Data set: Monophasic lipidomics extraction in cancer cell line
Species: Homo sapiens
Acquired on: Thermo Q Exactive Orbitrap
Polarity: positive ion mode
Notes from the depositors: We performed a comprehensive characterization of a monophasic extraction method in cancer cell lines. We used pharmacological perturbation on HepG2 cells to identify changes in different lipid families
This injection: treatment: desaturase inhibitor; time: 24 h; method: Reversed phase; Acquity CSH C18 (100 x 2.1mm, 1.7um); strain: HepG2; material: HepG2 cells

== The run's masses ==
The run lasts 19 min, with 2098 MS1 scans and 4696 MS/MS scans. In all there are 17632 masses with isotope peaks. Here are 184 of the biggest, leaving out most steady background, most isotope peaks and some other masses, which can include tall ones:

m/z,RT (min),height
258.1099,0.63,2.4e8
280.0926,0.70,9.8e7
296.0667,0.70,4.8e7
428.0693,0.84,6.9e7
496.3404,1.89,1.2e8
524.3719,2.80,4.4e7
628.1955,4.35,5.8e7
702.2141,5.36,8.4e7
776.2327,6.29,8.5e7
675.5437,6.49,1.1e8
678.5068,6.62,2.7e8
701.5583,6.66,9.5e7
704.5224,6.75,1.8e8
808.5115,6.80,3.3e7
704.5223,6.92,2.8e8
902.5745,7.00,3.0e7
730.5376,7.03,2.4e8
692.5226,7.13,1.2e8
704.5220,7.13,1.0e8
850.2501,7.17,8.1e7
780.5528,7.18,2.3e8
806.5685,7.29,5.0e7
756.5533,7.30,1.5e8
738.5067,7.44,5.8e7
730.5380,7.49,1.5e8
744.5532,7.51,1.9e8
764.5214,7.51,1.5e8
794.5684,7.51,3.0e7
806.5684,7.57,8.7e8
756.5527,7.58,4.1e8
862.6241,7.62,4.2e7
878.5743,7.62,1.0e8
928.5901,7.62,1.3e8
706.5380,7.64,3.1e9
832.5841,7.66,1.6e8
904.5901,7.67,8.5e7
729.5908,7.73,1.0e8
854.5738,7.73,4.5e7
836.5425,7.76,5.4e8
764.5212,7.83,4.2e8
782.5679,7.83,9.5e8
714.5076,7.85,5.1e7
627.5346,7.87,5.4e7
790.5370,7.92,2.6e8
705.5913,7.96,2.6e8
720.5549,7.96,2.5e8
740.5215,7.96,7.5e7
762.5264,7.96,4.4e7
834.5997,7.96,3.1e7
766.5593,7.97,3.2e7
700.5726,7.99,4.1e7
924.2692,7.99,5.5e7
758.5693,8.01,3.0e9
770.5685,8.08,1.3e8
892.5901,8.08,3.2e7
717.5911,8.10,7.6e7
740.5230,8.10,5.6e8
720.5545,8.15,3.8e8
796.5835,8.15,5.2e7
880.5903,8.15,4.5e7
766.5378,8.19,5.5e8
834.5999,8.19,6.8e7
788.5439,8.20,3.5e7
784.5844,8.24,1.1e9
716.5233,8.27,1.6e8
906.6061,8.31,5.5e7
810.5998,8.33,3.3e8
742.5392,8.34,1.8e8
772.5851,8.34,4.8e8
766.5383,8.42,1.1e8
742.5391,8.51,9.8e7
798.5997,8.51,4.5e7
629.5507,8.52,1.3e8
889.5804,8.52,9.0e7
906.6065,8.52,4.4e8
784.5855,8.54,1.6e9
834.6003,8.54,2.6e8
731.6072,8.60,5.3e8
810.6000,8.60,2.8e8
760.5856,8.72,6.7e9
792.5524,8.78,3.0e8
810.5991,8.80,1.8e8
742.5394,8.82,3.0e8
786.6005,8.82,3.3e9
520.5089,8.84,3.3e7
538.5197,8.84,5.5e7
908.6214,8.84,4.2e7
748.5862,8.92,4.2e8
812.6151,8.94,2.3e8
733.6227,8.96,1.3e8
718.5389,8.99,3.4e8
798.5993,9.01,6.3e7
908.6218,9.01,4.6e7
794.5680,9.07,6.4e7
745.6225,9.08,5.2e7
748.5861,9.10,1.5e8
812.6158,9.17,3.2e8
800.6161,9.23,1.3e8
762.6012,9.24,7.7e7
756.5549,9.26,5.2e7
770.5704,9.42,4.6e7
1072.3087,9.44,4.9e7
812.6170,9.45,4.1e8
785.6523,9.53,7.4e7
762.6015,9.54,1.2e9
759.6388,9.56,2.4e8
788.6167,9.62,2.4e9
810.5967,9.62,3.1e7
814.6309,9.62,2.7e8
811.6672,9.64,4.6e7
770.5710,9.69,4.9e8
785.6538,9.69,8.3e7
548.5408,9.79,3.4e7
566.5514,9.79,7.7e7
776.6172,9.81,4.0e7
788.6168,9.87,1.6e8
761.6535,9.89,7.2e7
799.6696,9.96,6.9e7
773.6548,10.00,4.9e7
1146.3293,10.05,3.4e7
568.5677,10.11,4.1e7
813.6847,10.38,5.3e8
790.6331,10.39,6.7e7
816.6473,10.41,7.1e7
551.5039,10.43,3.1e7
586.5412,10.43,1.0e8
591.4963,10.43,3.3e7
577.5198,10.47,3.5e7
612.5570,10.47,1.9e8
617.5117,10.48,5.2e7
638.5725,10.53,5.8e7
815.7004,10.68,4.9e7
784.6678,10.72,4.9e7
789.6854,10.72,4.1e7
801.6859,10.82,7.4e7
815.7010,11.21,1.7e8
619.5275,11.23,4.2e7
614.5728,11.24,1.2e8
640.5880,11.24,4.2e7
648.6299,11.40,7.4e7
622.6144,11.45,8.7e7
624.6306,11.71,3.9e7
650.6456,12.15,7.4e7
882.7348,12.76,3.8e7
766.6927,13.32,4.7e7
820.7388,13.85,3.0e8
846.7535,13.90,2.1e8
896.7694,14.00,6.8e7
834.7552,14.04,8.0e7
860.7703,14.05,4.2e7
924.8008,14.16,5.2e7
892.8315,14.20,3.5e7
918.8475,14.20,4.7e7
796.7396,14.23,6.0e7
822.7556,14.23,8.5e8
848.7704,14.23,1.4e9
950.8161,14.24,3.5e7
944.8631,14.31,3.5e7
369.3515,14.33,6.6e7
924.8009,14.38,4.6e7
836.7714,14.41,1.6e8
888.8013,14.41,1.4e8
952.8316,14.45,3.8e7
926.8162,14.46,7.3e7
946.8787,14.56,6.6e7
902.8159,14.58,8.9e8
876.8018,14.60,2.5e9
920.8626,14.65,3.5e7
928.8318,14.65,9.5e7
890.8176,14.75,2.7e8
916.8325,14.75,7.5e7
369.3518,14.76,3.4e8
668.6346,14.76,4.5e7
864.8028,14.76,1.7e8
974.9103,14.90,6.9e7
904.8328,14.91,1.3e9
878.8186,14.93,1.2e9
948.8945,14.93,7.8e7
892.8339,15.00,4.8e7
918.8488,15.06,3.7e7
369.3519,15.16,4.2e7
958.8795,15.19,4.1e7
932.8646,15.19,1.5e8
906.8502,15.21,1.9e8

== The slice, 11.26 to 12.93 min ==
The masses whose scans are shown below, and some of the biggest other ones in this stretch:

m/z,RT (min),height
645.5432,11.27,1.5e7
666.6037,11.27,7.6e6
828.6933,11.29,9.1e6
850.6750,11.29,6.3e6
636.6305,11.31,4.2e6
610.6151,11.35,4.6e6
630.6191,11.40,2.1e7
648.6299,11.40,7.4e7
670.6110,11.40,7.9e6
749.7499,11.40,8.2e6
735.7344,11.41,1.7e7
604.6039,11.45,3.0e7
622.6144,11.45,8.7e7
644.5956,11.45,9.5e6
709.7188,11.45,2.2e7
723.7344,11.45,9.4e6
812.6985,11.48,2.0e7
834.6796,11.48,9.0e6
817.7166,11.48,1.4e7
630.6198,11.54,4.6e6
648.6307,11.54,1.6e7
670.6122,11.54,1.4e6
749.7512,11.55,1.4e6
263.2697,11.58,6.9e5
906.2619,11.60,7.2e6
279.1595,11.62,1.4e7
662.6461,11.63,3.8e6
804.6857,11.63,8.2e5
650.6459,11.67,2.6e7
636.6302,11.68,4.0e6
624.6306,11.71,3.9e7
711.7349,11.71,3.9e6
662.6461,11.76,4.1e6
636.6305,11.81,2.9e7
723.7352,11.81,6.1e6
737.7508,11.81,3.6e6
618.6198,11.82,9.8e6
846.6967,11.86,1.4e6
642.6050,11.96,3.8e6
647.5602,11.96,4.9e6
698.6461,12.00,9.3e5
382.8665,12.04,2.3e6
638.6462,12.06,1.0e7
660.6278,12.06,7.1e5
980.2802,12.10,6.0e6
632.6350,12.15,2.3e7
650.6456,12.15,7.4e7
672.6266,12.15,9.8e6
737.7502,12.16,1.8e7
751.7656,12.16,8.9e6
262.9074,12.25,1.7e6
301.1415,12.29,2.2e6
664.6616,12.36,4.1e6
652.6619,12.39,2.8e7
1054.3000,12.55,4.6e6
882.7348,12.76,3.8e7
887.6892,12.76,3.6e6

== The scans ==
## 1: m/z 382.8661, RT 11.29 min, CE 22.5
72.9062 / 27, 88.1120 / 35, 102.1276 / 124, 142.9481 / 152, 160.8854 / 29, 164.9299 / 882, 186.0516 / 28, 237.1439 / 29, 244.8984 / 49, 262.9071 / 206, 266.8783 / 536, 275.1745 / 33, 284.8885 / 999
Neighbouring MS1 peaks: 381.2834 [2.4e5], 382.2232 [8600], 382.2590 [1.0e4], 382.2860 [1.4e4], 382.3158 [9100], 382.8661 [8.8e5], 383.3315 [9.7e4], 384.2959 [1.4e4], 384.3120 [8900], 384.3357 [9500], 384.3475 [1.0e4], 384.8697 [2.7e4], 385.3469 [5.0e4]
Reads as inorganic or metal-containing ion. Confidence 0.80.

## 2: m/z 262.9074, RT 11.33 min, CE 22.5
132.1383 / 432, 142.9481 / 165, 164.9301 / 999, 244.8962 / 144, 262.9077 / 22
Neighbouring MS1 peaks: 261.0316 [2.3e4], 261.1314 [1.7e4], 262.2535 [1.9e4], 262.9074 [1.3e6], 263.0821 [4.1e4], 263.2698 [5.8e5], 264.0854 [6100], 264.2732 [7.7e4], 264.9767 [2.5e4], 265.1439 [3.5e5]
Reads as inorganic or metal-containing ion. Confidence 0.80.

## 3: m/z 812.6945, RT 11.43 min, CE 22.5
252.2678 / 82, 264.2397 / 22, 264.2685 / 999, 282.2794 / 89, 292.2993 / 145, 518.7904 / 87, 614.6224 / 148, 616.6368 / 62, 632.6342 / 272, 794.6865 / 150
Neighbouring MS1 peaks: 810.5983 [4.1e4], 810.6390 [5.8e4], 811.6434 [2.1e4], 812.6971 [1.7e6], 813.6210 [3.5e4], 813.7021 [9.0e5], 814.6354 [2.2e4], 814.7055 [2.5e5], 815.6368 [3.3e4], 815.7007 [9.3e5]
Lipid: HexCer 18:1;O2/24:0 (C48H93NO8, [M+H]+).
Assigned peaks:
- 794.6865 C48H92NO7+ (loss of H2O)
- 632.6342 C42H82NO2+ (loss of C6H12O6)
- 616.6368 C42H82NO+ (loss of C6H12O7)
- 614.6224 C42H80NO+ (loss of C6H14O7)
- 292.2993 C20H38N+
- 282.2794 C18H36NO+
- 264.2685 C18H34N+
- 252.2678 C17H34N+

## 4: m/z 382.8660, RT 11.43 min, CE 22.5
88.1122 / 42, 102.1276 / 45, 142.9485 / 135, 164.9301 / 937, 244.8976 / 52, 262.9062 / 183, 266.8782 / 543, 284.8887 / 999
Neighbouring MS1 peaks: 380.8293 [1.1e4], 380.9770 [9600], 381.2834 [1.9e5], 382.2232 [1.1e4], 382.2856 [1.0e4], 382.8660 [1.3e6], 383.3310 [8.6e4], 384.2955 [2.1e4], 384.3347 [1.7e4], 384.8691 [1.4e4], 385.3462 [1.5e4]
Reads as inorganic or metal-containing ion. Confidence 0.80.

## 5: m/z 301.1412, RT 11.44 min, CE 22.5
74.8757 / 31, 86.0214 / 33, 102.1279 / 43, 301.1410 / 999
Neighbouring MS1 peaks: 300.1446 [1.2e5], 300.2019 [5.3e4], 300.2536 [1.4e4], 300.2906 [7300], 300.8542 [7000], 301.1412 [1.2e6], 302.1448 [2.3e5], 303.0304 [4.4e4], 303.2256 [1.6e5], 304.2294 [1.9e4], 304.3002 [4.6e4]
The ion is C16H22NaO4+. This ion alone may not settle the call.

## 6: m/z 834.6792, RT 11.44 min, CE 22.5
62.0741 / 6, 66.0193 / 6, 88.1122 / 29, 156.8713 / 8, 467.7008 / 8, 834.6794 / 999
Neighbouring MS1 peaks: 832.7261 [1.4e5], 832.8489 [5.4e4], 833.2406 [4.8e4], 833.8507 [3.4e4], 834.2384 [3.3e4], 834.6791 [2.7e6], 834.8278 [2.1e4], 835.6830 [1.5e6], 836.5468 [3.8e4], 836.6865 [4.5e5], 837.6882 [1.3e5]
Comes out with scan 3, and together they fit one molecule, C48H93NO8, as [M+H]+ there and [M+Na]+ here. [M+Na]+ of HexCer 42:1;O2, C48H93NO8. This ion alone may not settle the call. Confidence 0.91.
Assigned peaks:
- 834.6794 C48H93NNaO8+ (precursor)
- 88.1122 C5H14N+

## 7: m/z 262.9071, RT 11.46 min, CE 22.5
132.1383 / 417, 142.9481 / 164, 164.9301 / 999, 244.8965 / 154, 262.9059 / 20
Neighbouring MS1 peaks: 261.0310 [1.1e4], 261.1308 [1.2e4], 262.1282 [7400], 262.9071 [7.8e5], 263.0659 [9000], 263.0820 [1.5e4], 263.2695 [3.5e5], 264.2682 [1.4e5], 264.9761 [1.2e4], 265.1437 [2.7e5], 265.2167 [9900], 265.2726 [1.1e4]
Reads as inorganic or metal-containing ion. Confidence 0.80.

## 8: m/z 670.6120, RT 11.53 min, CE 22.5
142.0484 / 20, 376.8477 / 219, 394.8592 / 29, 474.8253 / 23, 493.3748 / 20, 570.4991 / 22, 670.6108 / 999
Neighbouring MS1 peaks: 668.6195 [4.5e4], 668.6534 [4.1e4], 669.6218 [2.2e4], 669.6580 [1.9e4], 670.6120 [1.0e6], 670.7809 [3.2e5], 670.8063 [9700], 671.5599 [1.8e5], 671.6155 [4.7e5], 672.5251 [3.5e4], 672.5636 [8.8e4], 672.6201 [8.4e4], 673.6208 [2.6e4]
The ion is C42H81NNaO3+. This ion alone may not settle the call.

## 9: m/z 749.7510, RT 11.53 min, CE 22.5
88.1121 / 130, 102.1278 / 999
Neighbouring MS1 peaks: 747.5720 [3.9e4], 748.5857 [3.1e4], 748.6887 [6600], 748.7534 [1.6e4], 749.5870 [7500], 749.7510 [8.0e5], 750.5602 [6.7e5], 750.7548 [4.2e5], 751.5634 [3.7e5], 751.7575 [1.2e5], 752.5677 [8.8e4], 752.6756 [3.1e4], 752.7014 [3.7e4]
By mass alone: 102.1278 C6H16N+, 88.1121 C5H14N+. Candidate ion formulas, none certain: C48H97N2O3+, score 0.27.

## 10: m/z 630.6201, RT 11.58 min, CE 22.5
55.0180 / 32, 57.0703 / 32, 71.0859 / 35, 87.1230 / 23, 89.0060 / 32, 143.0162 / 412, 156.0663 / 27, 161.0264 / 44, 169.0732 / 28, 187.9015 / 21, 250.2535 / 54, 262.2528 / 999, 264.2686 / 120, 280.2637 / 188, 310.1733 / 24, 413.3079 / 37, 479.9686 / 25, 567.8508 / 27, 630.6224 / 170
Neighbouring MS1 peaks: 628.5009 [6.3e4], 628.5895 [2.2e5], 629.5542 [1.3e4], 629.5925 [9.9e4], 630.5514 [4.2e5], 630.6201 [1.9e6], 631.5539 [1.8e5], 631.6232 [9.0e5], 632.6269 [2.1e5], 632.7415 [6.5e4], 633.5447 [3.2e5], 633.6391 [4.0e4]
A weak lead: Cer 42:2;O2, C42H81NO3, [M+H-H2O]+. Confidence 0.66.
Assigned peaks:
- 630.6224 C42H80NO2+ (precursor)
- 280.2637 C18H34NO+
- 264.2686 C18H34N+
- 262.2528 C18H32N+
- 250.2535 C17H32N+

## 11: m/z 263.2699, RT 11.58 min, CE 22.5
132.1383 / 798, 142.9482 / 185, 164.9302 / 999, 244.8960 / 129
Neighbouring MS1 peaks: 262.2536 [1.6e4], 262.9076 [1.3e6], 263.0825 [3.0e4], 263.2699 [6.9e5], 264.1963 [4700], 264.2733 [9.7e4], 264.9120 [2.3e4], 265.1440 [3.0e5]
Best ion formula, uncertain: C14H35N2O2+. Some main peaks are unassigned, so the spectrum may be mixed. The spectrum may be mixed.

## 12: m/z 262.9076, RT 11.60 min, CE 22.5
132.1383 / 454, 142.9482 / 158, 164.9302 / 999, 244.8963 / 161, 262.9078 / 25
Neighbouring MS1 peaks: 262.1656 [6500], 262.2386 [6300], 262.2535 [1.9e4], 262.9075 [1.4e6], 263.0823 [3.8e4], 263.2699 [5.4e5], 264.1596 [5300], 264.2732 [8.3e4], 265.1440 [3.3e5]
Reads as inorganic or metal-containing ion. Confidence 0.80.

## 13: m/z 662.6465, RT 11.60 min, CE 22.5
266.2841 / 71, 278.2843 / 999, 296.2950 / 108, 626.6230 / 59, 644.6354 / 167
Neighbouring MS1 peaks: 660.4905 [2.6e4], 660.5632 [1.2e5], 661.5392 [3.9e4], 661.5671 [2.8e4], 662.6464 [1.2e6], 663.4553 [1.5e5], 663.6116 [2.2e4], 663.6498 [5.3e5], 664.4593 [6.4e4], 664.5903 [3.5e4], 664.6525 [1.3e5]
A weak lead: Cer 43:2;O2, C43H83NO3, [M+H]+. Confidence 0.51.
Assigned peaks:
- 644.6354 C43H82NO2+ (loss of H2O)
- 626.6230 C43H80NO+ (loss of 2 H2O)
- 296.2950 C19H38NO+
- 278.2843 C19H36N+
- 266.2841 C18H36N+

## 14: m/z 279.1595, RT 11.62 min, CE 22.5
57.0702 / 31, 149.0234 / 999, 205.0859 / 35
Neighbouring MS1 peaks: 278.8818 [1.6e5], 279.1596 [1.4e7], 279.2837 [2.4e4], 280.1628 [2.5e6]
Ion C16H23O4+, likely [M+H]+ of C16H22O4; structure open. Confidence 0.77.
Possible structures for C16H22O4 [M+H]+ (probability):
- Dibutyl phthalate, CCCCOC(=O)c1ccccc1C(=O)OCCCC, p=0.44
- Diisobutyl phthalate, CC(C)COC(=O)c1ccccc1C(=O)OCC(C)C, p=0.08
- Butyl isobutyl phthalate, CCCCOC(=O)c1ccccc1C(=O)OCC(C)C, p=0.06
- Octyl hydrogen phthalate, CCCCCCCCOC(=O)c1ccccc1C(=O)O, p=0.05
- something else, p=0.37
Assigned peaks:
- 149.0234 C8H5O3+ (loss of C8H18O)

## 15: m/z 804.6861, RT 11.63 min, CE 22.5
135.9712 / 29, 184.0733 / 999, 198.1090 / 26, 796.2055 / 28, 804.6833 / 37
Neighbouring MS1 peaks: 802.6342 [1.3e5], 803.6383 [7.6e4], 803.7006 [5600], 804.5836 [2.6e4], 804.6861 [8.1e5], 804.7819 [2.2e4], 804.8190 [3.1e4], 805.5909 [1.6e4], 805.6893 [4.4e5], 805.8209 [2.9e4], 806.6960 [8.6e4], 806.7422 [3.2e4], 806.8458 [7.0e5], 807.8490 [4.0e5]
Ion C46H95NO7P+, likely [M+H]+ of C46H94NO7P; structure open. Confidence 0.82.
Assigned peaks:
- 804.6833 C46H95NO7P+ (precursor)
- 184.0733 C5H15NO4P+

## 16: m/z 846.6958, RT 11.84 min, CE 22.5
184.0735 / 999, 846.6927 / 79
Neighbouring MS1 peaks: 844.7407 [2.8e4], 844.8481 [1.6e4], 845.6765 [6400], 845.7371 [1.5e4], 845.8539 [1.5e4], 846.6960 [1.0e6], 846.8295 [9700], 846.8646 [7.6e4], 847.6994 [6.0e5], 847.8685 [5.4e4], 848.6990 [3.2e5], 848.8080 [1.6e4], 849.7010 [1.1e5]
Likely the lipid PC 40:0 (C48H96NO8P, [M+H]+). Confidence 0.86.
Assigned peaks:
- 846.6927 C48H97NO8P+ (precursor)
- 184.0735 C5H15NO4P+

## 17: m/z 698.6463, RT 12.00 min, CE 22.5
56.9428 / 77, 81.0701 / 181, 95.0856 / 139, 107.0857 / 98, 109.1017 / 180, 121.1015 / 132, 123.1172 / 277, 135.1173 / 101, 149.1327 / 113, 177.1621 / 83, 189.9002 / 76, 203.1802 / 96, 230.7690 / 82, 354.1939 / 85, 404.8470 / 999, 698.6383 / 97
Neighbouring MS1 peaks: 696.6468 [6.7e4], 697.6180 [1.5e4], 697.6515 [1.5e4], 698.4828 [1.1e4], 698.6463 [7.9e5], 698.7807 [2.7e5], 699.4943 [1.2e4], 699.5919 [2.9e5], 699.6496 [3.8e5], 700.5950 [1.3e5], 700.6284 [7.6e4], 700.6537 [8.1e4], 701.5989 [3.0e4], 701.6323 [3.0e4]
Best ion formula, uncertain: C44H85NNaO3+. This ion alone may not settle the call. Confidence 0.59.
Assigned peaks:
- 698.6383 C44H85NNaO3+ (precursor)
- 203.1802 C15H23+
- 149.1327 C11H17+
- 135.1173 C10H15+
- 123.1172 C9H15+
- 121.1015 C9H13+
- 109.1017 C8H13+
- 107.0857 C8H11+
- 95.0856 C7H11+
- 81.0701 C6H9+

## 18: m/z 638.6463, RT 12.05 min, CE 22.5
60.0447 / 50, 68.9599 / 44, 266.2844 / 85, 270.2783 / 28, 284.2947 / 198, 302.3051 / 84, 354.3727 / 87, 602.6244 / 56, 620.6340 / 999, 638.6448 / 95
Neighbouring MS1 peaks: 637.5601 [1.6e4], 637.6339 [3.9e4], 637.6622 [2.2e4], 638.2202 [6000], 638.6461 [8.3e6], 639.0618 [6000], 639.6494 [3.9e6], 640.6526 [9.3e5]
Likely the lipid Cer 41:0;O2 (C41H83NO3, [M+H]+). Confidence 0.82.
Assigned peaks:
- 638.6448 C41H84NO3+ (precursor)
- 620.6340 C41H82NO2+ (loss of H2O)
- 602.6244 C41H80NO+ (loss of 2 H2O)
- 354.3727 C23H48NO+
- 302.3051 C18H40NO2+
- 284.2947 C18H38NO+
- 266.2844 C18H36N+
- 60.0447 C2H6NO+

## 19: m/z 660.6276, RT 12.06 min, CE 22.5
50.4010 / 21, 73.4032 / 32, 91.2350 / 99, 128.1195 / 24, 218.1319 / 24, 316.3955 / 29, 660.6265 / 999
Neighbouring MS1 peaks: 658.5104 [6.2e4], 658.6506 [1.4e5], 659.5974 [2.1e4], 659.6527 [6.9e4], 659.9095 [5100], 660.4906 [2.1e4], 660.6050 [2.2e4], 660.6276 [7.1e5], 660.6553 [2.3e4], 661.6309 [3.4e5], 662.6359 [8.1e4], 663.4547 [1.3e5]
Comes out with scan 18, and together they fit one molecule, C41H83NO3, as [M+H]+ there and [M+Na]+ here. The ion is then C41H83NNaO3+.

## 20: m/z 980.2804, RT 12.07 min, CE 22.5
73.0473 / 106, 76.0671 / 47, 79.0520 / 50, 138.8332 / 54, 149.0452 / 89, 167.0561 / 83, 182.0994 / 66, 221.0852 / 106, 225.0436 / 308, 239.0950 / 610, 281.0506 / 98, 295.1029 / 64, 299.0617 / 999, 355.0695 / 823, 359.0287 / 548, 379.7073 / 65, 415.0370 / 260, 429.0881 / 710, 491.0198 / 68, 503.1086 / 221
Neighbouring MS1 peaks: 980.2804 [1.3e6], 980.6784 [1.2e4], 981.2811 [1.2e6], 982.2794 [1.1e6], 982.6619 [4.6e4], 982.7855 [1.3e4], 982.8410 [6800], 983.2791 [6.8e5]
Reads as siloxane background ion. Confidence 0.95.

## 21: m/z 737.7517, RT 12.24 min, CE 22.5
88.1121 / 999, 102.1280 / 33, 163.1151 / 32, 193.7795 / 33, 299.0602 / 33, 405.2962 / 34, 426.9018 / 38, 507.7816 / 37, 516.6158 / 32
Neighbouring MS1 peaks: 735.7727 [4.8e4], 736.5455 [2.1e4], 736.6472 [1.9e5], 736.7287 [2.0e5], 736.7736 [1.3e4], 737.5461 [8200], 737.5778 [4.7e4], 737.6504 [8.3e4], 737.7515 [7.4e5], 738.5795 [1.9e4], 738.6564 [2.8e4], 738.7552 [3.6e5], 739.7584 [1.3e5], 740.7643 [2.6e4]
By mass alone: 88.1121 C5H14N+. Candidate ion formulas, none certain: C47H97N2O3+, score 0.53. The first would be C47H96N2O3 as [M+H]+.

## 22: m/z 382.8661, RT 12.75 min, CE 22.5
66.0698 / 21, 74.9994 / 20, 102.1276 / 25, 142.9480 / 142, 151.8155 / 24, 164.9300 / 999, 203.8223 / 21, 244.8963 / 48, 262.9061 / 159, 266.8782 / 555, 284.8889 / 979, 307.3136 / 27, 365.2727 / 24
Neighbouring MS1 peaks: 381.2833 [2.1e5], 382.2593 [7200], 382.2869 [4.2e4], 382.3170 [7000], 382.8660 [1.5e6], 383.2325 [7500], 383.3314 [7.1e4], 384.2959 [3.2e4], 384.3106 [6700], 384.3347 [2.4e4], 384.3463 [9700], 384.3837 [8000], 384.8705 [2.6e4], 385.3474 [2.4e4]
Reads as inorganic or metal-containing ion. Confidence 0.80.

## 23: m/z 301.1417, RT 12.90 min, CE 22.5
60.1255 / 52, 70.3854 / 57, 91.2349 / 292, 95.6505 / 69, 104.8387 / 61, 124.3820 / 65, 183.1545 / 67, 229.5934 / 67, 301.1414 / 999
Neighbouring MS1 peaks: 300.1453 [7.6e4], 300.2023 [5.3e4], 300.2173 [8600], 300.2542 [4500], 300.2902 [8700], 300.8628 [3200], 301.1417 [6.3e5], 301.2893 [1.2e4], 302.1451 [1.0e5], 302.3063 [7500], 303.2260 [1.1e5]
The ion is C16H22NaO4+. This ion alone may not settle the call.

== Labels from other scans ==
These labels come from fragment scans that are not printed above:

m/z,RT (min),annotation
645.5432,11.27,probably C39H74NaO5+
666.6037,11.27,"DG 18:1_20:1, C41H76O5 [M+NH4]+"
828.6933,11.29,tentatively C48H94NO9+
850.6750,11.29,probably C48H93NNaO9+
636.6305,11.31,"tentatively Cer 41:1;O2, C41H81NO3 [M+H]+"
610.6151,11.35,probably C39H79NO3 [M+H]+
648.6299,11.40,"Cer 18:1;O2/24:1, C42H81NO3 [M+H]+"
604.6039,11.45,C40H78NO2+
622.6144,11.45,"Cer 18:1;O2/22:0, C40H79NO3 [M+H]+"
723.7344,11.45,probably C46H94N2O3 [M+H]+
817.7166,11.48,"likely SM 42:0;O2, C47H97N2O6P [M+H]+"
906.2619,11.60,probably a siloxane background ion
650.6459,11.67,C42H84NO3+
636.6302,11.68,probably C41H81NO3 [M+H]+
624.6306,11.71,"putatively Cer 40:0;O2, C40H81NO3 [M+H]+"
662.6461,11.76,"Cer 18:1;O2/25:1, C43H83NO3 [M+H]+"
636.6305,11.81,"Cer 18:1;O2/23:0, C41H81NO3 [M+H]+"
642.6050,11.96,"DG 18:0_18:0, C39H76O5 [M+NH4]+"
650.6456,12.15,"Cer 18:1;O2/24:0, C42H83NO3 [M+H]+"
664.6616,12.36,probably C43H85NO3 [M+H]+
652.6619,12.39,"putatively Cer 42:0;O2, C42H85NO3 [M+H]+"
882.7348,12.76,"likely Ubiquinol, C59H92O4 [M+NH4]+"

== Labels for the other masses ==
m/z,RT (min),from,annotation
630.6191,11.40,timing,probably [M+H-H2O]+ of the molecule that gives 648.6299 (Cer 18:1;O2/24:1)
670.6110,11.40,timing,probably [M+Na]+ of the molecule that gives 648.6299 (Cer 18:1;O2/24:1)
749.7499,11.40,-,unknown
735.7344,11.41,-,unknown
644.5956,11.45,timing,probably [M+Na]+ of the molecule that gives 622.6144 (Cer 18:1;O2/22:0)
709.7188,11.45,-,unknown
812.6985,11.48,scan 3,"HexCer 18:1;O2/24:0, C48H93NO8 [M+H]+"
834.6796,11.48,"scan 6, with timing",probably [M+Na]+ of the molecule that gives 812.6985 (HexCer 18:1;O2/24:0)
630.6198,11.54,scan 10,"tentatively Cer 42:2;O2, C42H81NO3 [M+H-H2O]+"
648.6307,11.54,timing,probably [M+H]+ of the molecule that gives 630.6198 (tentatively Cer 42:2;O2)
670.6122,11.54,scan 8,probably C42H81NNaO3+
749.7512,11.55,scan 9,unknown
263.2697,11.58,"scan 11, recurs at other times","tentatively C14H35N2O2+ (the spectrum may be mixed) (perhaps background, or a peak's tail)"
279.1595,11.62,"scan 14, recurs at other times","probably C16H22O4 [M+H]+ (perhaps background, or a peak's tail)"
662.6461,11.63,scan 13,"tentatively Cer 43:2;O2, C43H83NO3 [M+H]+"
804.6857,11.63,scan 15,probably C46H94NO7P [M+H]+
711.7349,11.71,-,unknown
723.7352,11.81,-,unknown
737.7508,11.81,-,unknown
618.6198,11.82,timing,probably [M+H-H2O]+ of the molecule that gives 636.6305 (Cer 18:1;O2/23:0)
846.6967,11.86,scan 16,"likely PC 40:0, C48H96NO8P [M+H]+"
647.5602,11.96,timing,probably [M+Na]+ of the molecule that gives 642.6050 (DG 18:0_18:0)
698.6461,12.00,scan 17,tentatively C44H85NNaO3+
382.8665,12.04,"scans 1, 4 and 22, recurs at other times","probably an inorganic or metal-containing ion (perhaps background, or a peak's tail)"
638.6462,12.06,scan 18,"likely Cer 41:0;O2, C41H83NO3 [M+H]+"
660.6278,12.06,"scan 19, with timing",probably [M+Na]+ of the molecule that gives 638.6462 (likely Cer 41:0;O2)
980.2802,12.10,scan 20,probably a siloxane background ion
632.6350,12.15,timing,probably [M+H-H2O]+ of the molecule that gives 650.6456 (Cer 18:1;O2/24:0)
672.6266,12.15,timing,probably [M+Na]+ of the molecule that gives 650.6456 (Cer 18:1;O2/24:0)
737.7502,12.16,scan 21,unknown
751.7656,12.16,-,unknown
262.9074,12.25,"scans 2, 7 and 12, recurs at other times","probably an inorganic or metal-containing ion (perhaps background, or a peak's tail)"
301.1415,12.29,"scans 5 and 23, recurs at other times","probably C16H22NaO4+ (perhaps background, or a peak's tail)"
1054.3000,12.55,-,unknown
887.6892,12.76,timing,probably [M+Na]+ of the molecule that gives 882.7348 (likely Ubiquinol)

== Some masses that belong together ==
- At 11.40 min, 3 masses probably come from one molecule, Cer 18:1;O2/24:1 (C42H81NO3): 648.6299 [M+H]+, 670.6110 [M+Na]+ and 630.6191 [M+H-H2O]+.
- At 11.45 min, 2 masses probably come from one molecule, Cer 18:1;O2/22:0 (C40H79NO3): 622.6144 [M+H]+ and 644.5956 [M+Na]+.
- At 11.48 min, 2 masses probably come from one molecule, HexCer 18:1;O2/24:0 (C48H93NO8): 812.6985 [M+H]+ and 834.6796 [M+Na]+.
- At 11.54 min, 2 masses probably come from one molecule, tentatively Cer 42:2;O2 (C42H81NO3): 630.6198 [M+H-H2O]+ and 648.6307 [M+H]+.
- At 11.81 min, 2 masses probably come from one molecule, Cer 18:1;O2/23:0 (C41H81NO3): 636.6305 [M+H]+ and 618.6198 [M+H-H2O]+.
- At 11.96 min, 2 masses probably come from one molecule, DG 18:0_18:0 (C39H76O5): 642.6050 [M+NH4]+ and 647.5602 [M+Na]+.
- At 12.06 min, 2 masses probably come from one molecule, likely Cer 41:0;O2 (C41H83NO3): 638.6462 [M+H]+ and 660.6278 [M+Na]+.
- At 12.15 min, 3 masses probably come from one molecule, Cer 18:1;O2/24:0 (C42H83NO3): 650.6456 [M+H]+, 672.6266 [M+Na]+ and 632.6350 [M+H-H2O]+.
- At 12.76 min, 2 masses probably come from one molecule, likely Ubiquinol (C59H92O4): 882.7348 [M+NH4]+ and 887.6892 [M+Na]+.